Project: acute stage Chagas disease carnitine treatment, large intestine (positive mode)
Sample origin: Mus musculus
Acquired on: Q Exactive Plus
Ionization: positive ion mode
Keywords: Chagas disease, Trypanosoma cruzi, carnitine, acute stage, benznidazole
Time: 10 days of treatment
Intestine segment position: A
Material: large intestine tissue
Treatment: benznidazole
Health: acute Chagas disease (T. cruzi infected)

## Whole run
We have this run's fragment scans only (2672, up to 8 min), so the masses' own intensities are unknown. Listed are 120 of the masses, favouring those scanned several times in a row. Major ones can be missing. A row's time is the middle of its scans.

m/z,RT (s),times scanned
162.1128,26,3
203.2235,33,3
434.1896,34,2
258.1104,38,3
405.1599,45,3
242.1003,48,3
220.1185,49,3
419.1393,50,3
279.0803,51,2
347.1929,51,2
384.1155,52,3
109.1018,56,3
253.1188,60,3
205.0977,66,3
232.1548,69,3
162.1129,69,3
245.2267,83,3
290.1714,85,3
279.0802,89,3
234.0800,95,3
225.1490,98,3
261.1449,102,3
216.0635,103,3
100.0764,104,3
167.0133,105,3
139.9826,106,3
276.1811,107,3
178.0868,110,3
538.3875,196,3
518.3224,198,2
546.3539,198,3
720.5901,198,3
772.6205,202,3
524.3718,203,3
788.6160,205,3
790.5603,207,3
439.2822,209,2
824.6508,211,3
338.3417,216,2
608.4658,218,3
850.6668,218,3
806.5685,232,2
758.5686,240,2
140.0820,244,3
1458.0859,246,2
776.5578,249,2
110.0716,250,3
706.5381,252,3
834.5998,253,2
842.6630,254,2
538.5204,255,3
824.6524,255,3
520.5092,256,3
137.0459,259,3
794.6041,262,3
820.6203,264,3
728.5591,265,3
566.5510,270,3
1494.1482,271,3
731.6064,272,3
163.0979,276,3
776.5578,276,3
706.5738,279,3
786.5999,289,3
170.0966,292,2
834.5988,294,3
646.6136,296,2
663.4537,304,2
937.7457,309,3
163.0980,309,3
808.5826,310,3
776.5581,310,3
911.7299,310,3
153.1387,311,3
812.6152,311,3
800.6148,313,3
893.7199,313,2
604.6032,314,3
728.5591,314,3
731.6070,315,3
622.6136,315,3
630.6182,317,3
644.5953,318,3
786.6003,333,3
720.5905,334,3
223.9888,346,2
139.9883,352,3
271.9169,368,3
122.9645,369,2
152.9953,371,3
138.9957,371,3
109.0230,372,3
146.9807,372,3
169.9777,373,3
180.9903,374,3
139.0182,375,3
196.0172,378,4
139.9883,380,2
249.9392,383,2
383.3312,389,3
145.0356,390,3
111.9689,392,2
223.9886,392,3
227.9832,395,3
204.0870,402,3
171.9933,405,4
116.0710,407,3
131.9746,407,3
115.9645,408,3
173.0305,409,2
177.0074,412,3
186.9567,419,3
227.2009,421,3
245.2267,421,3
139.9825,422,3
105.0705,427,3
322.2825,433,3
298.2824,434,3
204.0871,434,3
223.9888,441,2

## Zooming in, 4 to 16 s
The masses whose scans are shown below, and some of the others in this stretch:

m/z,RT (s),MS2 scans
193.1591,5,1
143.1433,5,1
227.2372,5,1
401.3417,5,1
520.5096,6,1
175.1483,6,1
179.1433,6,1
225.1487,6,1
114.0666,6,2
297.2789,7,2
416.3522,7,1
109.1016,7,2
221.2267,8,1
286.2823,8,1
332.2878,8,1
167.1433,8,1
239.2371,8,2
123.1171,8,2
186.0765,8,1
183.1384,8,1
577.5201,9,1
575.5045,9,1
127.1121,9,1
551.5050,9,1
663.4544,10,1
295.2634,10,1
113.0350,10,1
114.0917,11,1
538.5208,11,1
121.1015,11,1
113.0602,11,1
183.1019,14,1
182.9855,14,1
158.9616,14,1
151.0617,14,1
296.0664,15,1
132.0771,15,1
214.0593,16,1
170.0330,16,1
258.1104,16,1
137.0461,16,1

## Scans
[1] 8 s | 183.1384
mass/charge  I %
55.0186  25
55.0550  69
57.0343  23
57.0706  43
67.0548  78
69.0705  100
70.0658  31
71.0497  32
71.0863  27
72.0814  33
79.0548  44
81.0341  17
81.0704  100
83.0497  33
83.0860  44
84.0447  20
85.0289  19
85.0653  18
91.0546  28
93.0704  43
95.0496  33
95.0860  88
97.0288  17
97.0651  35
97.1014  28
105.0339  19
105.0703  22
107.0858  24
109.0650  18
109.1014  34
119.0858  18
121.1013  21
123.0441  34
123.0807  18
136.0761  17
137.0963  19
Precursor loses C2H6O to 137.0963. By mass alone: 123.0807 C8H11O+, 121.1013 C9H13+, 109.1014 C8H13+, 109.0650 C7H9O+, 107.0858 C8H11+, 97.1014 C7H13+, 97.0651 C6H9O+, 97.0288 C5H5O2+, 95.0860 C7H11+, 95.0496 C6H7O+, 93.0704 C7H9+, 85.0653 C5H9O+, 85.0289 C4H5O2+, 83.0860 C6H11+, 83.0497 C5H7O+, 81.0704 C6H9+, 81.0341 C5H5O+, 79.0548 C6H7+, 71.0863 C5H11+, 71.0497 C4H7O+, 69.0705 C5H9+, 67.0548 C5H7+, 57.0706 C4H9+, 57.0343 C3H5O+, 55.0550 C4H7+, 55.0186 C3H3O+.

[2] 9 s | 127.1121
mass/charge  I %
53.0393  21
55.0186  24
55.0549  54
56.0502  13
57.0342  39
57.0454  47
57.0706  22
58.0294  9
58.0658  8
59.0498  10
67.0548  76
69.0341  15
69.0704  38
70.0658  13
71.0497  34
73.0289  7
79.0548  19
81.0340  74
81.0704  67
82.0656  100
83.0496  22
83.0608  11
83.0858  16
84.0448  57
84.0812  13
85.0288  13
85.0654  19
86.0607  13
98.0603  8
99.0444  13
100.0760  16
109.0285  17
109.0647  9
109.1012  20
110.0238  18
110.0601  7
Precursor loses H2O to 109.1012, C3H6 to 85.0654, C2H6O to 81.0704, C4H8 to 71.0497. By mass alone: 109.1012 C8H13+, 85.0654 C5H9O+, 84.0812 C5H10N+, 83.0858 C6H11+, 83.0608 C4H7N2+, 83.0496 C5H7O+, 82.0656 C5H8N+, 81.0704 C6H9+, 71.0497 C4H7O+, 70.0658 C4H8N+, 69.0704 C5H9+, 69.0341 C4H5O+, 67.0548 C5H7+, 59.0498 C3H7O+, 58.0658 C3H8N+, 57.0706 C4H9+, 57.0454 C2H5N2+, 57.0342 C3H5O+, 56.0502 C3H6N+, 55.0549 C4H7+, 55.0186 C3H3O+, 53.0393 C4H5+.

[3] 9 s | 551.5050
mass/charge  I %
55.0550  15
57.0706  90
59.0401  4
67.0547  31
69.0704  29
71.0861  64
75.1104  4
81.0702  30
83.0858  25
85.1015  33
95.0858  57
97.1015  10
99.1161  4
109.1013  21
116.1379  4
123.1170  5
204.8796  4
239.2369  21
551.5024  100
Ion formula probably C35H67O4+.
Peaks:
  m/z 55.0550 C4H7+
  m/z 57.0706 C4H9+
  m/z 67.0547 C5H7+
  m/z 69.0704 C5H9+
  m/z 71.0861 C5H11+
  m/z 81.0702 C6H9+
  m/z 83.0858 C6H11+
  m/z 85.1015 C6H13+
  m/z 95.0858 C7H11+
  m/z 97.1015 C7H13+
  m/z 109.1013 C8H13+
  m/z 123.1170 C9H15+
  m/z 239.2369 C16H31O+
  m/z 551.5024 C35H67O4+ precursor

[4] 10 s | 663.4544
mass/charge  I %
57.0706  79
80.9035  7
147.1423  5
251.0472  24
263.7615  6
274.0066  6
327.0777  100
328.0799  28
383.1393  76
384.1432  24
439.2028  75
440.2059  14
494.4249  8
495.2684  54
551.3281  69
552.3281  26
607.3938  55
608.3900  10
Likely Tris(2,4-di-tert-butylphenyl)phosphate, CC(C)(C)c1ccc(OP(=O)(Oc2ccc(C(C)(C)C)cc2C(C)(C)C)Oc2ccc(C(C)(C)C)cc2C(C)(C)C)c(C(C)(C)C)c1 or a close isomer (C42H63O4P, [M+H]+). (p = 0.78). Likely class: Organic phosphoric acids and derivatives.
Peaks:
  m/z 57.0706 C4H9+
  m/z 251.0472 C12H12O4P+
  m/z 327.0777 C18H16O4P+
  m/z 439.2028 C26H32O4P+
  m/z 495.2684 C30H40O4P+
  m/z 551.3281 C34H48O4P+
  m/z 607.3938 C38H56O4P+ (loss of C4H8)
Ranked candidates for C42H63O4P [M+H]+:
  0.30 Tris(2,4-di-tert-butylphenyl)phosphate, CC(C)(C)c1ccc(OP(=O)(Oc2ccc(C(C)(C)C)cc2C(C)(C)C)Oc2ccc(C(C)(C)C)cc2C(C)(C)C)c(C(C)(C)C)c1
  0.05 tris(3,5-ditert-butylphenyl) phosphate, CC(C)(C)c1cc(OP(=O)(Oc2cc(C(C)(C)C)cc(C(C)(C)C)c2)Oc2cc(C(C)(C)C)cc(C(C)(C)C)c2)cc(C(C)(C)C)c1
  0.05 tris[2-(2,4,4-trimethylpentan-2-yl)phenyl] phosphate, CC(C)(C)CC(C)(C)c1ccccc1OP(=O)(Oc1ccccc1C(C)(C)CC(C)(C)C)Oc1ccccc1C(C)(C)CC(C)(C)C
  0.60 other

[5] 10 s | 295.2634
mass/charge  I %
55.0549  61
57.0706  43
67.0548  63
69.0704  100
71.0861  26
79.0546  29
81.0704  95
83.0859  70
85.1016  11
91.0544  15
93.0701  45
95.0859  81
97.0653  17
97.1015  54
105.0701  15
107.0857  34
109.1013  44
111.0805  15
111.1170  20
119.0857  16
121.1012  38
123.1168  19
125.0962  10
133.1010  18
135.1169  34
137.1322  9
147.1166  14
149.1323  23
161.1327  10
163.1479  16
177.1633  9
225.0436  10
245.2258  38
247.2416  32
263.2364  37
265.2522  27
Tentatively the lipid FA 18:1;O methyl ester (C19H36O3, [M+H-H2O]+). (p = 0.65).
Peaks:
  m/z 55.0549 C4H7+
  m/z 57.0706 C4H9+
  m/z 67.0548 C5H7+
  m/z 69.0704 C5H9+
  m/z 71.0861 C5H11+
  m/z 79.0546 C6H7+
  m/z 81.0704 C6H9+
  m/z 83.0859 C6H11+
  m/z 85.1016 C6H13+
  m/z 91.0544 C7H7+
  m/z 93.0701 C7H9+
  m/z 95.0859 C7H11+
  m/z 97.0653 C6H9O+
  m/z 97.1015 C7H13+
  m/z 105.0701 C8H9+
  m/z 107.0857 C8H11+
  m/z 109.1013 C8H13+
  m/z 111.0805 C7H11O+
  m/z 111.1170 C8H15+
  m/z 119.0857 C9H11+
  m/z 121.1012 C9H13+
  m/z 123.1168 C9H15+
  m/z 125.0962 C8H13O+
  m/z 133.1010 C10H13+
  m/z 135.1169 C10H15+
  m/z 137.1322 C10H17+
  m/z 147.1166 C11H15+
  m/z 149.1323 C11H17+
  m/z 161.1327 C12H17+
  m/z 163.1479 C12H19+
  m/z 177.1633 C13H21+
  m/z 245.2258 C18H29+
  m/z 247.2416 C18H31+ (loss of CH4O2)
  m/z 263.2364 C18H31O+ (loss of CH4O)
  m/z 265.2522 C18H33O+ (loss of CH2O)

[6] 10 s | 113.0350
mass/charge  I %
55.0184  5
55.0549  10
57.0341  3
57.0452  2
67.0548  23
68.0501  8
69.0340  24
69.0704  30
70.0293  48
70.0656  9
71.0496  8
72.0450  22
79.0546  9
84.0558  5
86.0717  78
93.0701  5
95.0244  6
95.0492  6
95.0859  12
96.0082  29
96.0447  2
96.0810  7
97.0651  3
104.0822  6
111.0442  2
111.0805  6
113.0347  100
Composition C4H5N2O2+; not identified further.

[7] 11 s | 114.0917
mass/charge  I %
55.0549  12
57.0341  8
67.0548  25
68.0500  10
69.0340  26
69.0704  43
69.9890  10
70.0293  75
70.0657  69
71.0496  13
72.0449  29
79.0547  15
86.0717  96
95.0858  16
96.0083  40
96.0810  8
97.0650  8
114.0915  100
Ion C6H12NO+, likely [M+H]+ of C6H11NO; structure open. (p = 0.77).
Peaks:
  m/z 55.0549 C4H7+ (loss of C2H5NO)
  m/z 57.0341 C3H5O+ (loss of C3H7N)
  m/z 67.0548 C5H7+ (loss of CH5NO)
  m/z 68.0500 C4H6N+ (loss of C2H6O)
  m/z 69.0340 C4H5O+ (loss of C2H7N)
  m/z 69.0704 C5H9+ (loss of CH3NO)
  m/z 70.0293 C3H4NO+ (loss of C3H8)
  m/z 70.0657 C4H8N+ (loss of C2H4O)
  m/z 71.0496 C4H7O+ (loss of C2H5N)
  m/z 72.0449 C3H6NO+ (loss of C3H6)
  m/z 79.0547 C6H7+ (loss of H2O + NH3)
  m/z 96.0810 C6H10N+ (loss of H2O)
  m/z 97.0650 C6H9O+ (loss of NH3)
  m/z 114.0915 C6H12NO+ precursor

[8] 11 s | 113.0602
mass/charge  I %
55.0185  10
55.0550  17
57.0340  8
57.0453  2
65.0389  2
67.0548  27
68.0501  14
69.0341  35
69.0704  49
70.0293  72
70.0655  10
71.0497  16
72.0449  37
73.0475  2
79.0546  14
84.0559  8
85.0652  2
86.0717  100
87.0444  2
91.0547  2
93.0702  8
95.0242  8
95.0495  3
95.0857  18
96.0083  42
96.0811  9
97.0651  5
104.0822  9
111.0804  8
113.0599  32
Ion formula probably C6H9O2+. This scan alone may not settle the call.

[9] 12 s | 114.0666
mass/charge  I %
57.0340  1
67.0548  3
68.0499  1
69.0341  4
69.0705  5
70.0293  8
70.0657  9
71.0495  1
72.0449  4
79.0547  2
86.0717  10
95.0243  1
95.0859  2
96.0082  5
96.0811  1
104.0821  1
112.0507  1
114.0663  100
Ion C4H8N3O+, likely [M+H]+ of C4H7N3O; structure open.

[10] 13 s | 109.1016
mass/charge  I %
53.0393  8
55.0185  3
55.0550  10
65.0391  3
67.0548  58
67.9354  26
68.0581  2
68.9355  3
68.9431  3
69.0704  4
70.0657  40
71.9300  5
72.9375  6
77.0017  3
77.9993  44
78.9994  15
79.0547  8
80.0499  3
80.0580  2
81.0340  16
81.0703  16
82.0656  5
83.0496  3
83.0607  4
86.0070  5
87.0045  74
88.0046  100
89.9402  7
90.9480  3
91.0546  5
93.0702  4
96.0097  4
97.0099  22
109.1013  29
Precursor loses C2H4 to 81.0703, C3H6 to 67.0548. By mass alone: 81.0703 C6H9+, 79.0547 C6H7+, 67.0548 C5H7+, 55.0550 C4H7+, 53.0393 C4H5+.

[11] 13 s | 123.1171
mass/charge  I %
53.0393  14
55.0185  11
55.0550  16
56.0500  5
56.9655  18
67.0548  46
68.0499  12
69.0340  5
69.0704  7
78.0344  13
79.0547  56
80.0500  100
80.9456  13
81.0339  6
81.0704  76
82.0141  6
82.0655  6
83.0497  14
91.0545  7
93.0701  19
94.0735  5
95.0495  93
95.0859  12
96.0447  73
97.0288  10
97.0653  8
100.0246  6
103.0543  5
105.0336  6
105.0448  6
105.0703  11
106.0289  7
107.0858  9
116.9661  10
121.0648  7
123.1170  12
Composition C9H15+; not identified further.

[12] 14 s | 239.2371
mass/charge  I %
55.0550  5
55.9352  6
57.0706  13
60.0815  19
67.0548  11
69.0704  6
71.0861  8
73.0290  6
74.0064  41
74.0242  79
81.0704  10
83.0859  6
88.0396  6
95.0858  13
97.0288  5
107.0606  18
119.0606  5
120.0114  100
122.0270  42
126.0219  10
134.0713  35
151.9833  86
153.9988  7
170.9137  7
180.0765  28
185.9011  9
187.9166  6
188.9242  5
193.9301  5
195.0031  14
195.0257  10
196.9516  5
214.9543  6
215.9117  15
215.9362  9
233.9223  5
Composition C16H31O+; not identified further. This scan alone may not settle the call. Much of the strong signal is not assigned to this ion.

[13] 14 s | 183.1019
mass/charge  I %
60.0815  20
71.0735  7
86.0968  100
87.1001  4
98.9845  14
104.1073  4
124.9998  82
By mass alone: 60.0815 C3H10N+.

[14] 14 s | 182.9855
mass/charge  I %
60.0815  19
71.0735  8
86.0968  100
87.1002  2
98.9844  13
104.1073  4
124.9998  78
Likely iron adduct ion: FeC5H7N2O2+. This scan alone may not settle the call. (p = 0.91)

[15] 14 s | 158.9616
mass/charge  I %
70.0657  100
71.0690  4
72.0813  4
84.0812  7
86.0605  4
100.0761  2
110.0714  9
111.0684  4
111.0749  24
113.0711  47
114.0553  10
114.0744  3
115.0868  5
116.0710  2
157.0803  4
Reads as salt cluster ion. This scan alone may not settle the call. (p = 0.77)

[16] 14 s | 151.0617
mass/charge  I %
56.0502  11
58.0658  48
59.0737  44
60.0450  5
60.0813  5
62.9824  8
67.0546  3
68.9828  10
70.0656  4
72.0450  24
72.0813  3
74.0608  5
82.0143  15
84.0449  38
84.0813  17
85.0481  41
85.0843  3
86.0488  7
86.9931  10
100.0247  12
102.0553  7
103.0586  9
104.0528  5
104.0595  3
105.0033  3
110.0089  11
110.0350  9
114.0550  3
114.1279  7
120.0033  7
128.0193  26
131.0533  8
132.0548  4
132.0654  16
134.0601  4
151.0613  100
Ion formula probably C6H7N4O+. This scan alone may not settle the call. Much of the strong signal is not assigned to this ion.

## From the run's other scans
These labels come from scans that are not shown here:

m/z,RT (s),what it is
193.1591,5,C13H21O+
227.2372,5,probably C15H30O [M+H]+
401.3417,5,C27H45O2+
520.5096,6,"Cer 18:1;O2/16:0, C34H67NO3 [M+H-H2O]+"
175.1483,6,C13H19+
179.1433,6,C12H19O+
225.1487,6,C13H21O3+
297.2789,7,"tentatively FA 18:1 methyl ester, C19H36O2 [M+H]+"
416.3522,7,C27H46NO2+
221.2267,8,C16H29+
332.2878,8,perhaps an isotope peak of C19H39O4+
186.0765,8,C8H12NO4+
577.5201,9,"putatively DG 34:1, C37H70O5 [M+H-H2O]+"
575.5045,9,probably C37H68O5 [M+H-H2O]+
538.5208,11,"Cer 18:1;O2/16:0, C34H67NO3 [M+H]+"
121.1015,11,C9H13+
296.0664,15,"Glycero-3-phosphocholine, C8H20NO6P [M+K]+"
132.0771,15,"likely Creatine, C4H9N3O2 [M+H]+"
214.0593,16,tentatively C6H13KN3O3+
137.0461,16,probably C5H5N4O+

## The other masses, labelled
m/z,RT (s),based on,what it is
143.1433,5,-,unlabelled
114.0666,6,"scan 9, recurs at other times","probably C4H7N3O [M+H]+ (perhaps background, or a peak's tail)"
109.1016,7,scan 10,unlabelled
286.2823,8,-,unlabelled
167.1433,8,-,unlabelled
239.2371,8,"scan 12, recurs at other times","probably C16H31O+ (the spectrum may be mixed) (perhaps background, or a peak's tail)"
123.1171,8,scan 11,probably C9H15+
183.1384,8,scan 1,unlabelled
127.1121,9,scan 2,unlabelled
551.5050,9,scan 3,tentatively C35H67O4+
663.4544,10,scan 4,"likely Tris(2,4-di-tert-butylphenyl)phosphate or an isomer, C42H63O4P [M+H]+, usually a lab contaminant"
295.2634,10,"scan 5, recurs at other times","tentatively FA 18:1;O methyl ester, C19H36O3 [M+H-H2O]+ (perhaps background, or a peak's tail)"
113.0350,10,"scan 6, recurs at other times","probably C4H5N2O2+ (perhaps background, or a peak's tail)"
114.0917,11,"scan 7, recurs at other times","probably C6H11NO [M+H]+ (perhaps background, or a peak's tail)"
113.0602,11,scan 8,tentatively C6H9O2+
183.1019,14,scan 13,unlabelled
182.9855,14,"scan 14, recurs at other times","probably an iron adduct ion (perhaps background, or a peak's tail)"
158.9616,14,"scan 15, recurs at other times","probably a salt cluster ion (perhaps background, or a peak's tail)"
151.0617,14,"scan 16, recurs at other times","tentatively C6H7N4O+ (the spectrum may be mixed) (perhaps background, or a peak's tail)"
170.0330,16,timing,probably [M+K]+ of the molecule that gives 132.0771 (likely Creatine)
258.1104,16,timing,probably [M+H]+ of the molecule that gives 296.0664 (Glycero-3-phosphocholine)

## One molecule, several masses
- At 15 s, 2 masses probably come from one molecule, Glycero-3-phosphocholine (C8H20NO6P): 296.0664 [M+K]+ and 258.1104 [M+H]+.
- At 15 s, 2 masses probably come from one molecule, likely Creatine (C4H9N3O2): 132.0771 [M+H]+ and 170.0330 [M+K]+.